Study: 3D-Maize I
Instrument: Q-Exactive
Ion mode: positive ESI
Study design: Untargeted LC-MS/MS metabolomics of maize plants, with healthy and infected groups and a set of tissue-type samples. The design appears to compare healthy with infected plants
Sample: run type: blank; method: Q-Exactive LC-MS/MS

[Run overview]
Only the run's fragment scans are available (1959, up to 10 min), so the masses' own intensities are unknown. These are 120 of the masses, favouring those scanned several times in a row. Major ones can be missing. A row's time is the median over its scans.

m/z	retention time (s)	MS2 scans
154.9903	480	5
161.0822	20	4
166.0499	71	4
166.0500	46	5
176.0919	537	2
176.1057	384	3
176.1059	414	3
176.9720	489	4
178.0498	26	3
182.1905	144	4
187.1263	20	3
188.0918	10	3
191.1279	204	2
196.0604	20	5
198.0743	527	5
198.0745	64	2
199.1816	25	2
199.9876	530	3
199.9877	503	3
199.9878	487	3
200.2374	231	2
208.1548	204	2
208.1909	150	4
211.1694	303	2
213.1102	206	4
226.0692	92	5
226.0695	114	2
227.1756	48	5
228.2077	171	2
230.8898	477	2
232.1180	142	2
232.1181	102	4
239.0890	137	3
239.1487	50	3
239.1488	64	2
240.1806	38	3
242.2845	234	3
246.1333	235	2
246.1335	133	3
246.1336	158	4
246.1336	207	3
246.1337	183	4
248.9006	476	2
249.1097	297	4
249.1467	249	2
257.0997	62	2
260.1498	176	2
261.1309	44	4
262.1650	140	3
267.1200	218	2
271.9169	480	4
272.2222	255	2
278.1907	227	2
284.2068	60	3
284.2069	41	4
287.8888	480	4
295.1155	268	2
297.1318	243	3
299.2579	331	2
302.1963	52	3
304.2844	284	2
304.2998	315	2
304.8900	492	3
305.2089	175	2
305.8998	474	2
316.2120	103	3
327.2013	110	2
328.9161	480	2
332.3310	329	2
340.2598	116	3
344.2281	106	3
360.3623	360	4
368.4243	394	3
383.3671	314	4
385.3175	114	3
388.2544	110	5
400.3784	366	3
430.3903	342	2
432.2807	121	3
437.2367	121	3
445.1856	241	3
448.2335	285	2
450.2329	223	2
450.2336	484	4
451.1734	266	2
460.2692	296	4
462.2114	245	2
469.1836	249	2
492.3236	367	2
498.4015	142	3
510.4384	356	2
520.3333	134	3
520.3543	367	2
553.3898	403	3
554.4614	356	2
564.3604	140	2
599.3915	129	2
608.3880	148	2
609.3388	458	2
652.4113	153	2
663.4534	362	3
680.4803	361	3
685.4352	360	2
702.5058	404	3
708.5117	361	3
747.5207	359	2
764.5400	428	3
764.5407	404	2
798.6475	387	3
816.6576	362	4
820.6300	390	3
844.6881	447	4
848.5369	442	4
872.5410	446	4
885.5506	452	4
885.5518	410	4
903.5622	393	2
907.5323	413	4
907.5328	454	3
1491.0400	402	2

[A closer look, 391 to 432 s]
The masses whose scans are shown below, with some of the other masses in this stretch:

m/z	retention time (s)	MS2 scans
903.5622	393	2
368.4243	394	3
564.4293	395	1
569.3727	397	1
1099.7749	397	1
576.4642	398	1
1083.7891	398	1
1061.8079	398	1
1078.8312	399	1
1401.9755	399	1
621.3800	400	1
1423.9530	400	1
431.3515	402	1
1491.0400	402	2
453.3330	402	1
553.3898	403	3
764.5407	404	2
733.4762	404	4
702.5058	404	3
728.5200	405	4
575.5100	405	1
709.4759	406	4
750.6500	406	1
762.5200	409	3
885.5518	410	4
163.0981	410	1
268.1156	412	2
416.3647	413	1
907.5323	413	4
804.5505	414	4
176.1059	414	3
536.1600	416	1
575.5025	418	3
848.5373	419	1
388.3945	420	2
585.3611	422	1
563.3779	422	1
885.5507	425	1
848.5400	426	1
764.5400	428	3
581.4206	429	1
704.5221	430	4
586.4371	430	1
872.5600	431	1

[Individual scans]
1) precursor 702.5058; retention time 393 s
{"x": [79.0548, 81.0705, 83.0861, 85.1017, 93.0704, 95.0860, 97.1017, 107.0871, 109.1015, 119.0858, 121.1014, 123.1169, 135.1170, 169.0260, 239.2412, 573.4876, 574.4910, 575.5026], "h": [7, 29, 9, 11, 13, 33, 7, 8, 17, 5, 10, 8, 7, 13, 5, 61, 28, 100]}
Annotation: Ion formula probably C38H73NO8P+. (p = 0.68).
Structure candidates for C38H69O8P [M+NH4]+, most likely first: CCC=CCC=CCC=CCCCCCCCC(=O)OC(COC(=O)CCCCCCCCCCCCCCC)COP(=O)(O)OC (0.13); something else (0.87)
Peaks: 79.0548 = C6H7+; 81.0705 = C6H9+; 83.0861 = C6H11+; 85.1017 = C6H13+; 93.0704 = C7H9+; 95.0860 = C7H11+; 97.1017 = C7H13+; 107.0871 = C8H11+; 109.1015 = C8H13+; 119.0858 = C9H11+; 121.1014 = C9H13+; 123.1169 = C9H15+; 135.1170 = C10H15+; 169.0260 = C4H10O5P+; 573.4876 = C37H65O4+

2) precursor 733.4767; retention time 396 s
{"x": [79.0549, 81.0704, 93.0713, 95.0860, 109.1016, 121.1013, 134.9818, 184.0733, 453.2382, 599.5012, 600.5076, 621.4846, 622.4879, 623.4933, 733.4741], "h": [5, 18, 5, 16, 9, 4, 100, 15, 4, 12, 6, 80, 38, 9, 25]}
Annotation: [M+Na]+ of C40H71O8P; a weak lead is CCCCCC=CCC=CCCCCCCCC(=O)OCC(COP(=O)(O)OC)OC(=O)CCCCCCCC=CCC=CCCCCC or something close to it. (p = 0.61).
Peaks: 79.0549 = C6H7+; 81.0704 = C6H9+; 93.0713 = C7H9+; 95.0860 = C7H11+; 109.1016 = C8H13+; 121.1013 = C9H13+; 134.9818 = CH5NaO4P+; 733.4741 = C40H71NaO8P+ (precursor)

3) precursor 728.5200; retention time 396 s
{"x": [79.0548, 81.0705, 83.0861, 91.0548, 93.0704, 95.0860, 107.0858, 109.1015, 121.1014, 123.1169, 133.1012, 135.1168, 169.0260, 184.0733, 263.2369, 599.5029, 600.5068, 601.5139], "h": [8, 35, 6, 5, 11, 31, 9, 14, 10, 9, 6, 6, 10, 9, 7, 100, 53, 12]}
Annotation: Likely CCCCCC=CCC=CCCCCCCCC(=O)OCC(COP(=O)(O)OC)OC(=O)CCCCCCCC=CCC=CCCCCC or a close isomer (C40H71O8P, [M+NH4]+). (p = 0.72).
Peaks: 79.0548 = C6H7+; 81.0705 = C6H9+; 83.0861 = C6H11+; 91.0548 = C7H7+; 93.0704 = C7H9+; 95.0860 = C7H11+; 107.0858 = C8H11+; 109.1015 = C8H13+; 121.1014 = C9H13+; 123.1169 = C9H15+; 133.1012 = C10H13+; 135.1168 = C10H15+; 169.0260 = C4H10O5P+; 184.0733 = C5H15NO4P+; 263.2369 = C18H31O+

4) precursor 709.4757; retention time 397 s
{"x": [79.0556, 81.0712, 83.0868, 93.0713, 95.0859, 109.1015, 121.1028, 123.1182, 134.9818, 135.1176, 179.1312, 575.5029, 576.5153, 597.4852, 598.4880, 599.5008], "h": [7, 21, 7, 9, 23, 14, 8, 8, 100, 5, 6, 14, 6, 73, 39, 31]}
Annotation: Ion C38H71NaO8P+, likely [M+Na]+ of C38H71O8P; structure open. (p = 0.92). Likely class: Glycerophospholipids.
Peaks: 79.0556 = C6H7+; 81.0712 = C6H9+; 83.0868 = C6H11+; 93.0713 = C7H9+; 95.0859 = C7H11+; 109.1015 = C8H13+; 121.1028 = C9H13+; 123.1182 = C9H15+; 134.9818 = CH5NaO4P+; 135.1176 = C10H15+; 599.5008 = C37H68NaO4+

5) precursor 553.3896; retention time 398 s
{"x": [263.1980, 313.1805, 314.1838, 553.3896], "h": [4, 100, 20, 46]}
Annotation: Ion C30H58NaO5S+, likely [M+Na]+ of C30H58O5S; structure open. (p = 0.71).
Structure candidates for C30H58O5S [M+Na]+, most likely first: Didodecyl 3,3'-sulphinylbispropionate, CCCCCCCCCCCCOC(=O)CC[S+]([O-])CCC(=O)OCCCCCCCCCCCC (0.37); something else (0.63)
Peaks: 263.1980 = C15H28NaO2+; 313.1805 = C15H30NaO3S+; 553.3896 = C30H58NaO5S+ (precursor)

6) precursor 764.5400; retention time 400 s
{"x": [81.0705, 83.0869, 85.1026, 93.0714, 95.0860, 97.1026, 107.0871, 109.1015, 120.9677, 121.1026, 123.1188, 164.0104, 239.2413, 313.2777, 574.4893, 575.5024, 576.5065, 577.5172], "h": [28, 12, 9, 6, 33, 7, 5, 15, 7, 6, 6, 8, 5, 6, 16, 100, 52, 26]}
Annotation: PG 34:2, C40H75O10P, [M+NH4]+; phosphatidylglycerol (or its isomer BMP) by its class-specific fragments.
Peaks: 81.0705 = C6H9+; 83.0869 = C6H11+; 85.1026 = C6H13+; 93.0714 = C7H9+; 95.0860 = C7H11+; 97.1026 = C7H13+; 107.0871 = C8H11+; 109.1015 = C8H13+; 120.9677 = C2H2O4P+; 121.1026 = C9H13+; 164.0104 = C4H7NO4P+

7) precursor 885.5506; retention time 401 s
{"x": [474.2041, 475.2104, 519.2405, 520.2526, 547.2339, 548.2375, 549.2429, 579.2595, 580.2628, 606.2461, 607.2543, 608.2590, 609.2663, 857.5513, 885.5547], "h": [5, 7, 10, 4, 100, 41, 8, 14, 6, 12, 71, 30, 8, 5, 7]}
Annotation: Ion C55H73N4O6+, likely [M+H]+ of C55H72N4O6; structure open. (p = 0.89).
Peaks: 474.2041 = C27H28N3O5+; 519.2405 = C32H31N4O3+; 520.2526 = C34H34NO4+; 547.2339 = C33H31N4O4+; 579.2595 = C34H35N4O5+; 607.2543 = C35H35N4O6+; 885.5547 = C55H73N4O6+ (precursor)

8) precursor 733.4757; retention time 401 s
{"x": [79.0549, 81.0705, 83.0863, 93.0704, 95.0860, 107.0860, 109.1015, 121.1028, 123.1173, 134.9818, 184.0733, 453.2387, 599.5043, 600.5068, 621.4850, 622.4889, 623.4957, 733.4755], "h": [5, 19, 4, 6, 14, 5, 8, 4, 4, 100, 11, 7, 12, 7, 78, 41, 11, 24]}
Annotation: [M+Na]+ of C40H71O8P; a weak lead is CCCCCC=CCC=CCCCCCCCC(=O)OCC(COP(=O)(O)OC)OC(=O)CCCCCCCC=CCC=CCCCCC or something close to it. (p = 0.61).
Peaks: 79.0549 = C6H7+; 81.0705 = C6H9+; 83.0863 = C6H11+; 93.0704 = C7H9+; 95.0860 = C7H11+; 107.0860 = C8H11+; 109.1015 = C8H13+; 121.1028 = C9H13+; 123.1173 = C9H15+; 134.9818 = CH5NaO4P+; 733.4755 = C40H71NaO8P+ (precursor)

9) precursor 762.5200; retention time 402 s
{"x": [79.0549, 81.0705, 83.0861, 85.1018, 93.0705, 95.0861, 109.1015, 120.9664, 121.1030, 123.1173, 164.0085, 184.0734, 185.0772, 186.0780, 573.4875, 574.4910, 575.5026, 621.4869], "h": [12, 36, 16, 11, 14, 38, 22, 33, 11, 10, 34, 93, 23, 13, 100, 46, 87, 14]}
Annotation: Fragments with one fitting formula: 123.1173 C9H15+, 121.1030 C9H13+, 109.1015 C8H13+, 95.0861 C7H11+, 93.0705 C7H9+, 85.1018 C6H13+, 83.0861 C6H11+, 81.0705 C6H9+, 79.0549 C6H7+.

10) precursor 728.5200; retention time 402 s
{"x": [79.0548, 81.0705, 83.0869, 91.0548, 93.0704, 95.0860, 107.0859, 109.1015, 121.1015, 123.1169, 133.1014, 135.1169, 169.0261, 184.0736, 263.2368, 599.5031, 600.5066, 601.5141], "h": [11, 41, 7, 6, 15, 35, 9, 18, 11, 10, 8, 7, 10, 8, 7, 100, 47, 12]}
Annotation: Likely CCCCCC=CCC=CCCCCCCCC(=O)OCC(COP(=O)(O)OC)OC(=O)CCCCCCCC=CCC=CCCCCC or a close isomer (C40H71O8P, [M+NH4]+). (p = 0.72).
Peaks: 79.0548 = C6H7+; 81.0705 = C6H9+; 83.0869 = C6H11+; 91.0548 = C7H7+; 93.0704 = C7H9+; 95.0860 = C7H11+; 107.0859 = C8H11+; 109.1015 = C8H13+; 121.1015 = C9H13+; 123.1169 = C9H15+; 133.1014 = C10H13+; 135.1169 = C10H15+; 169.0261 = C4H10O5P+; 184.0736 = C5H15NO4P+; 263.2368 = C18H31O+; 599.5031 = C39H67O4+

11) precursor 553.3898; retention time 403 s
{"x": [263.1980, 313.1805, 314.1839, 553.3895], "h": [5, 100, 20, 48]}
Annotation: Ion C30H58NaO5S+, likely [M+Na]+ of C30H58O5S; structure open. (p = 0.71).
Structure candidates for C30H58O5S [M+Na]+, most likely first: Didodecyl 3,3'-sulphinylbispropionate, CCCCCCCCCCCCOC(=O)CC[S+]([O-])CCC(=O)OCCCCCCCCCCCC (0.37); something else (0.63)
Peaks: 263.1980 = C15H28NaO2+; 313.1805 = C15H30NaO3S+; 553.3895 = C30H58NaO5S+ (precursor)

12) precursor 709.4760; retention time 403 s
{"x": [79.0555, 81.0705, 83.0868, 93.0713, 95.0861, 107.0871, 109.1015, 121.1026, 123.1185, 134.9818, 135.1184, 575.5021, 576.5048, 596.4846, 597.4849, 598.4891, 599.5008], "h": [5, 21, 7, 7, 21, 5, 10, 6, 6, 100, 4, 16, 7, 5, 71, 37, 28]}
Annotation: Ion C38H71NaO8P+, likely [M+Na]+ of C38H71O8P; structure open. (p = 0.93).
Peaks: 79.0555 = C6H7+; 81.0705 = C6H9+; 83.0868 = C6H11+; 93.0713 = C7H9+; 95.0861 = C7H11+; 107.0871 = C8H11+; 109.1015 = C8H13+; 121.1026 = C9H13+; 123.1185 = C9H15+; 134.9818 = CH5NaO4P+; 135.1184 = C10H15+; 599.5008 = C37H68NaO4+

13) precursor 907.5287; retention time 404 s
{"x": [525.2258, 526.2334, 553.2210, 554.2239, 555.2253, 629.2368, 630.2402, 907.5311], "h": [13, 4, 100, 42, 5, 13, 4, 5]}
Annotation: Appears at about the same time as scan 7, and the two masses fit one molecule, C55H72N4O6, as [M+H]+ there and [M+Na]+ here. So this ion is probably C55H72N4NaO6+.
Structure candidates for C55H72N4O6 [M+Na]+, most likely first: Pheophytin-b, C=Cc1c(C)c2cc3nc(c4c5[nH]c(cc6nc(cc1[nH]2)C(C=O)=C6CC)c(C)c5C(=O)C4C(=O)OC)C(CCC(=O)OCC=C(C)CCCC(C)CCCC(C)CCCC(C)C)C3C (0.13); something else (0.87)
Peaks: 553.2210 = C33H30N4NaO3+; 907.5311 = C55H72N4NaO6+ (precursor)

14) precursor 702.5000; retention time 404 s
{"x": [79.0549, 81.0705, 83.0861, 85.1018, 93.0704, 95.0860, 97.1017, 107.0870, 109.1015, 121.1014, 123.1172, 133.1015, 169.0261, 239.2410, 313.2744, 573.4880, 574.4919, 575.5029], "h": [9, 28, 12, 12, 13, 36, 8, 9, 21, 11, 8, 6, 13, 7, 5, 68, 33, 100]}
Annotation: Ion formula probably C38H73NO8P+. (p = 0.68).
Structure candidates for C38H69O8P [M+NH4]+, most likely first: CCC=CCC=CCC=CCCCCCCCC(=O)OC(COC(=O)CCCCCCCCCCCCCCC)COP(=O)(O)OC (0.13); something else (0.87)
Peaks: 79.0549 = C6H7+; 81.0705 = C6H9+; 83.0861 = C6H11+; 85.1018 = C6H13+; 93.0704 = C7H9+; 95.0860 = C7H11+; 97.1017 = C7H13+; 107.0870 = C8H11+; 109.1015 = C8H13+; 121.1014 = C9H13+; 123.1172 = C9H15+; 133.1015 = C10H13+; 169.0261 = C4H10O5P+; 313.2744 = C19H37O3+; 573.4880 = C37H65O4+; 575.5029 = C37H67O4+

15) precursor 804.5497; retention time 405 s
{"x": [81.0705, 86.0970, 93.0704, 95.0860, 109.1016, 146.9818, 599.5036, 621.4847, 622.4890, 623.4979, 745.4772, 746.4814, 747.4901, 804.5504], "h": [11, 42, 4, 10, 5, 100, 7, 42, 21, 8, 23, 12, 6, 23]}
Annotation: Tentatively the lipid PC 36:4 (C44H80NO8P, [M+Na]+). (p = 0.60).
Peaks: 81.0705 = C6H9+; 86.0970 = C5H12N+; 93.0704 = C7H9+; 95.0860 = C7H11+; 109.1016 = C8H13+; 146.9818 = C2H5NaO4P+; 745.4772 = C41H71NaO8P+; 746.4814 = C40H70NNaO8P+; 804.5504 = C44H80NNaO8P+ (precursor)

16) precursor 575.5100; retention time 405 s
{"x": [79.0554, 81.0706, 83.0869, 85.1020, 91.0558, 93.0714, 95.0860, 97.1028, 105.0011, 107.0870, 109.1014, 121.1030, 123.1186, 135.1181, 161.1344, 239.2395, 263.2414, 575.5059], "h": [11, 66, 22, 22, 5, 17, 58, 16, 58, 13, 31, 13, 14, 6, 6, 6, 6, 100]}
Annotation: Ion C37H67O4+, likely [M+H-H2O]+ of C37H68O5; structure open. (p = 0.89). Likely class: Glycerolipids.
Peaks: 79.0554 = C6H7+; 81.0706 = C6H9+; 83.0869 = C6H11+; 85.1020 = C6H13+; 91.0558 = C7H7+; 93.0714 = C7H9+; 95.0860 = C7H11+; 97.1028 = C7H13+; 107.0870 = C8H11+; 109.1014 = C8H13+; 121.1030 = C9H13+; 123.1186 = C9H15+; 135.1181 = C10H15+; 161.1344 = C12H17+; 239.2395 = C16H31O+; 575.5059 = C37H67O4+ (precursor)

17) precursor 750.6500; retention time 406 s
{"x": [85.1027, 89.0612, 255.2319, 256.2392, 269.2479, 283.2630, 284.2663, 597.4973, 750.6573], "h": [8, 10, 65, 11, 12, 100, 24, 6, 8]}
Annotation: Fragments with one fitting formula: 89.0612 C4H9O2+, 85.1027 C6H13+.

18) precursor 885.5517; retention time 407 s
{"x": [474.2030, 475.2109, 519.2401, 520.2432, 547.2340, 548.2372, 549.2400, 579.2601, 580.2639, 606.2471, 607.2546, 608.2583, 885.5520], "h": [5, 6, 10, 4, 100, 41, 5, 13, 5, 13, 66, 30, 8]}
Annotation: Ion formula probably C55H73N4O6+. (p = 0.69).
Structure candidates for C55H72N4O6 [M+H]+, most likely first: Pheophytin-b, C=Cc1c(C)c2cc3nc(c4c5[nH]c(cc6nc(cc1[nH]2)C(C=O)=C6CC)c(C)c5C(=O)C4C(=O)OC)C(CCC(=O)OCC=C(C)CCCC(C)CCCC(C)CCCC(C)C)C3C (0.56); something else (0.44)
Peaks: 474.2030 = C27H28N3O5+; 519.2401 = C32H31N4O3+; 547.2340 = C33H31N4O4+; 579.2601 = C34H35N4O5+; 607.2546 = C35H35N4O6+; 885.5520 = C55H73N4O6+ (precursor)

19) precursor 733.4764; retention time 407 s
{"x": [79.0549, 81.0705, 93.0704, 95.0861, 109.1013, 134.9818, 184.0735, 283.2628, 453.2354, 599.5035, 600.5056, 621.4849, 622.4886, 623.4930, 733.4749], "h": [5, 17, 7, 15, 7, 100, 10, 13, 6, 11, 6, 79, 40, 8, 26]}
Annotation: [M+Na]+ of C40H71O8P; a weak lead is CCCCCC=CCC=CCCCCCCCC(=O)OCC(COP(=O)(O)OC)OC(=O)CCCCCCCC=CCC=CCCCCC or something close to it. (p = 0.61).
Peaks: 79.0549 = C6H7+; 81.0705 = C6H9+; 93.0704 = C7H9+; 95.0861 = C7H11+; 109.1013 = C8H13+; 134.9818 = CH5NaO4P+; 283.2628 = C18H35O2+; 733.4749 = C40H71NaO8P+ (precursor)

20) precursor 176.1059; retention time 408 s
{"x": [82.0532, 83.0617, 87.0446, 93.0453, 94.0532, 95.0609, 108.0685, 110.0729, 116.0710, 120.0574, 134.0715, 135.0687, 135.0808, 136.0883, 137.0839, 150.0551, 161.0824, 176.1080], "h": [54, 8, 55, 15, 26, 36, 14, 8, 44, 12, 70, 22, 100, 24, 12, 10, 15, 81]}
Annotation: Ion formula probably C11H14NO+. This scan alone may not settle the call.

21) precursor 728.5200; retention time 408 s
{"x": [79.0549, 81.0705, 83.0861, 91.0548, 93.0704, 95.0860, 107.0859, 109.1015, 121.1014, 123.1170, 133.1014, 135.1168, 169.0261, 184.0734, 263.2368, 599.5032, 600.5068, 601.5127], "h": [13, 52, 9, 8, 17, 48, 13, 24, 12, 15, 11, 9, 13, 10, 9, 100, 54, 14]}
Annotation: Likely CCCCCC=CCC=CCCCCCCCC(=O)OCC(COP(=O)(O)OC)OC(=O)CCCCCCCC=CCC=CCCCCC or a close isomer (C40H71O8P, [M+NH4]+). (p = 0.72).
Peaks: 79.0549 = C6H7+; 81.0705 = C6H9+; 83.0861 = C6H11+; 91.0548 = C7H7+; 93.0704 = C7H9+; 95.0860 = C7H11+; 107.0859 = C8H11+; 109.1015 = C8H13+; 121.1014 = C9H13+; 123.1170 = C9H15+; 133.1014 = C10H13+; 135.1168 = C10H15+; 169.0261 = C4H10O5P+; 184.0734 = C5H15NO4P+; 263.2368 = C18H31O+; 599.5032 = C39H67O4+

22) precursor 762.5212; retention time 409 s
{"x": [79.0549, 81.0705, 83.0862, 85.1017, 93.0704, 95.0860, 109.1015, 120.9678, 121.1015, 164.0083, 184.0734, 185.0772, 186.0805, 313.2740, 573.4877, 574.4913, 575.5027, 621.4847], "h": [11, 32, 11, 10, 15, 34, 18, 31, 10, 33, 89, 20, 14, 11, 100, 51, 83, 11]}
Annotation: Fragments with one fitting formula: 121.1015 C9H13+, 109.1015 C8H13+, 95.0860 C7H11+, 93.0704 C7H9+, 85.1017 C6H13+, 83.0862 C6H11+, 81.0705 C6H9+, 79.0549 C6H7+.

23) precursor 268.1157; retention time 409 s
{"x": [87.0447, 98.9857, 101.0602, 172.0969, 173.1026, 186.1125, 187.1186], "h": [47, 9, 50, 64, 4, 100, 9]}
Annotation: Ion C11H19NNaO5+, likely [M+Na]+ of C11H19NO5; structure open. Another ion of the same compound would help confirm this. (p = 0.84).
Peaks: 87.0447 = C4H7O2+; 101.0602 = C5H9O2+; 172.0969 = C8H14NO3+

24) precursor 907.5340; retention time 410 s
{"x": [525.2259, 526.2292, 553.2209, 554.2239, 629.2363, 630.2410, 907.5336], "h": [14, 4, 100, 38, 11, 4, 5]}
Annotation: Elutes with scan 7, and together they fit one molecule, C55H72N4O6, as [M+H]+ there and [M+Na]+ here. The ion is then C55H72N4NaO6+.
Structure candidates for C55H72N4O6 [M+Na]+, most likely first: Pheophytin-b, C=Cc1c(C)c2cc3nc(c4c5[nH]c(cc6nc(cc1[nH]2)C(C=O)=C6CC)c(C)c5C(=O)C4C(=O)OC)C(CCC(=O)OCC=C(C)CCCC(C)CCCC(C)CCCC(C)C)C3C (0.13); something else (0.87)
Peaks: 629.2363 = C35H34N4NaO6+; 907.5336 = C55H72N4NaO6+ (precursor)

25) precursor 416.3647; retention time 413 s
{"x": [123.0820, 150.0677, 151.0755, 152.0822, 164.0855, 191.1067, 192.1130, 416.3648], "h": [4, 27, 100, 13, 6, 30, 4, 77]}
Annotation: Ranked ion formulas (unconfirmed): C26H46N3O+, score 0.58; C24H51NO2P+, score 0.09. The first would be C26H45N3O as [M+H]+. Assuming C26H46N3O+: assigned ions: 152.0822 C7H10N3O+, 150.0677 C7H8N3O+, 123.0820 C8H11O+.

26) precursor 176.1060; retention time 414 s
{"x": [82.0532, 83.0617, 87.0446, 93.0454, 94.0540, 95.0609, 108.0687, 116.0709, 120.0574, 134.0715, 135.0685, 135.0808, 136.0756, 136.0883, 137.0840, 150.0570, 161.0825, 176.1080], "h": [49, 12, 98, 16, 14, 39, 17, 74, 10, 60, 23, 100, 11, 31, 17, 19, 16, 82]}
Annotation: Ion formula probably C11H14NO+.

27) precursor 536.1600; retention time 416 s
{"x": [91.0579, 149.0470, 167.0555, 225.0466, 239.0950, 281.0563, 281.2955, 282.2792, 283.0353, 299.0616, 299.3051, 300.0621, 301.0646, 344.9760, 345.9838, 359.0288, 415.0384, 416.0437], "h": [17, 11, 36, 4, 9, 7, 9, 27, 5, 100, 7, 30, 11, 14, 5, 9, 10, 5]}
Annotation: Reads as siloxane background ion. (p = 0.95)

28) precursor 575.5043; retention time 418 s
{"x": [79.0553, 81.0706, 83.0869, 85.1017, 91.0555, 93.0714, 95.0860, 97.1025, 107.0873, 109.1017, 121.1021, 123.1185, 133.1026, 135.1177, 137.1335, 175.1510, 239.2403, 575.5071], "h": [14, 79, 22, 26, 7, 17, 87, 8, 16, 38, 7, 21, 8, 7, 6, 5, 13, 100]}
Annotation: Ion C37H67O4+, likely [M+H-H2O]+ of C37H68O5; structure open. (p = 0.91). Likely class: Glycerolipids.
Peaks: 79.0553 = C6H7+; 81.0706 = C6H9+; 83.0869 = C6H11+; 85.1017 = C6H13+; 91.0555 = C7H7+; 93.0714 = C7H9+; 95.0860 = C7H11+; 97.1025 = C7H13+; 107.0873 = C8H11+; 109.1017 = C8H13+; 121.1021 = C9H13+; 123.1185 = C9H15+; 133.1026 = C10H13+; 135.1177 = C10H15+; 137.1335 = C10H17+; 575.5071 = C37H67O4+ (precursor)

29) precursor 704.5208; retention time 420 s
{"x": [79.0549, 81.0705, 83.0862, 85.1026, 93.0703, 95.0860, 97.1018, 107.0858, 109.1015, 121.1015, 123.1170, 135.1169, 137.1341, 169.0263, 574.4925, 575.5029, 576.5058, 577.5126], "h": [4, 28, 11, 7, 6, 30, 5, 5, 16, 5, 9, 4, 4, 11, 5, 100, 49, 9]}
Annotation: Ion C38H75NO8P+, likely [M+NH4]+ of C38H71O8P; structure open. (p = 0.97).
Peaks: 79.0549 = C6H7+; 81.0705 = C6H9+; 83.0862 = C6H11+; 85.1026 = C6H13+; 93.0703 = C7H9+; 95.0860 = C7H11+; 97.1018 = C7H13+; 107.0858 = C8H11+; 109.1015 = C8H13+; 121.1015 = C9H13+; 123.1170 = C9H15+; 135.1169 = C10H15+; 137.1341 = C10H17+; 169.0263 = C4H10O5P+; 575.5029 = C37H67O4+

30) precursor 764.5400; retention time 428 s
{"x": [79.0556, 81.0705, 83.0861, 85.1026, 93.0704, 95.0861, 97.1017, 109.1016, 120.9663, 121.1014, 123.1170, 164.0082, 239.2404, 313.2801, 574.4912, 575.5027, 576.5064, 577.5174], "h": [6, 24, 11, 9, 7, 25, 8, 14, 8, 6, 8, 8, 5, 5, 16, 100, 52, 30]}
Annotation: [M+NH4]+ of PG 34:2, C40H75O10P (rule-based lipid annotation).
Peaks: 79.0556 = C6H7+; 81.0705 = C6H9+; 83.0861 = C6H11+; 85.1026 = C6H13+; 93.0704 = C7H9+; 95.0861 = C7H11+; 97.1017 = C7H13+; 109.1016 = C8H13+; 121.1014 = C9H13+; 123.1170 = C9H15+; 575.5027 = C37H67O4+

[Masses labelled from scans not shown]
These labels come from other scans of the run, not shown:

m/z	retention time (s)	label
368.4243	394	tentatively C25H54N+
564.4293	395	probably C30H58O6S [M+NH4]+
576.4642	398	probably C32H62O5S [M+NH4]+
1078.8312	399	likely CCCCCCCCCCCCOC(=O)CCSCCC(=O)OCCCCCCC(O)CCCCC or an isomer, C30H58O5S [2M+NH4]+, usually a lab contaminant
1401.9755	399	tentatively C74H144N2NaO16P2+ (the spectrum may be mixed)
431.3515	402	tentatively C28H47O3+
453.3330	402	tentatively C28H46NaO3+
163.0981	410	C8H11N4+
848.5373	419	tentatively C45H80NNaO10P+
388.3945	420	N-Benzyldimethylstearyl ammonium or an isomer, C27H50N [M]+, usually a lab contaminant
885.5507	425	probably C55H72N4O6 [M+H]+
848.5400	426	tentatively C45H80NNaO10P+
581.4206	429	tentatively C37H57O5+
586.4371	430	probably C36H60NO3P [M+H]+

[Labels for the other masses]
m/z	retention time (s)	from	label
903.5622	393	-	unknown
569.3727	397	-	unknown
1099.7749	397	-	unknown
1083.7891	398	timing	probably [2M+Na]+ of the molecule that gives 1078.8312 (likely CCCCCCCCCCCCOC(=O)CCSCCC(=O)OCCCCCCC(O)CCCCC or an isomer), usually a lab contaminant
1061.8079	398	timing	probably [2M+H]+ of the molecule that gives 1078.8312 (likely CCCCCCCCCCCCOC(=O)CCSCCC(=O)OCCCCCCC(O)CCCCC or an isomer), usually a lab contaminant
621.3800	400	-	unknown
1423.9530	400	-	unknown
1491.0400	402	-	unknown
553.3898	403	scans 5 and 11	probably C30H58O5S [M+Na]+
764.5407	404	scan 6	PG 34:2 or its isomer BMP, C40H75O10P [M+NH4]+
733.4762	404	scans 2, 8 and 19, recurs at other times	tentatively CCCCCC=CCC=CCCCCCCCC(=O)OCC(COP(=O)(O)OC)OC(=O)CCCCCCCC=CCC=CCCCCC or an isomer, C40H71O8P [M+Na]+ (perhaps background, or a peak's tail)
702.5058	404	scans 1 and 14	tentatively C38H73NO8P+
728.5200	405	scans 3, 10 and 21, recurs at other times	likely CCCCCC=CCC=CCCCCCCCC(=O)OCC(COP(=O)(O)OC)OC(=O)CCCCCCCC=CCC=CCCCCC or an isomer, C40H71O8P [M+NH4]+ (perhaps background, or a peak's tail)
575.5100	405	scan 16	probably C37H68O5 [M+H-H2O]+
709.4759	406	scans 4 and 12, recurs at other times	probably C38H71O8P [M+Na]+ (perhaps background, or a peak's tail)
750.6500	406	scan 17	unknown
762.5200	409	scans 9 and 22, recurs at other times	unknown (perhaps background, or a peak's tail)
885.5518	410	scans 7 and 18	probably C55H72N4O6 [M+H]+
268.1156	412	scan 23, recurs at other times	probably C11H19NO5 [M+Na]+ (perhaps background, or a peak's tail)
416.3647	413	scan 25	unknown
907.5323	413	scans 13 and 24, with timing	probably [M+Na]+ of the molecule that gives 885.5518 (C55H72N4O6)
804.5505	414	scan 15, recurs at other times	tentatively PC 36:4, C44H80NO8P [M+Na]+ (perhaps background, or a peak's tail)
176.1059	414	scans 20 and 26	tentatively C11H14NO+
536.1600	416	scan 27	probably a siloxane background ion
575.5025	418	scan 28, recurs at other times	probably C37H68O5 [M+H-H2O]+ (perhaps background, or a peak's tail)
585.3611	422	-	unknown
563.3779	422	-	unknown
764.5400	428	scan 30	PG 34:2 or its isomer BMP, C40H75O10P [M+NH4]+
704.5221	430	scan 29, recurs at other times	probably C38H71O8P [M+NH4]+ (perhaps background, or a peak's tail)
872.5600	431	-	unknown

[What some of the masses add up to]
- At 399 s, 3 masses probably come from one molecule, likely CCCCCCCCCCCCOC(=O)CCSCCC(=O)OCCCCCCC(O)CCCCC or an isomer (C30H58O5S), usually a lab contaminant: 1078.8312 [2M+NH4]+, 1061.8079 [2M+H]+ and 1083.7891 [2M+Na]+.
- At 410 s, 2 masses probably come from one molecule, C55H72N4O6: 885.5518 [M+H]+ and 907.5323 [M+Na]+.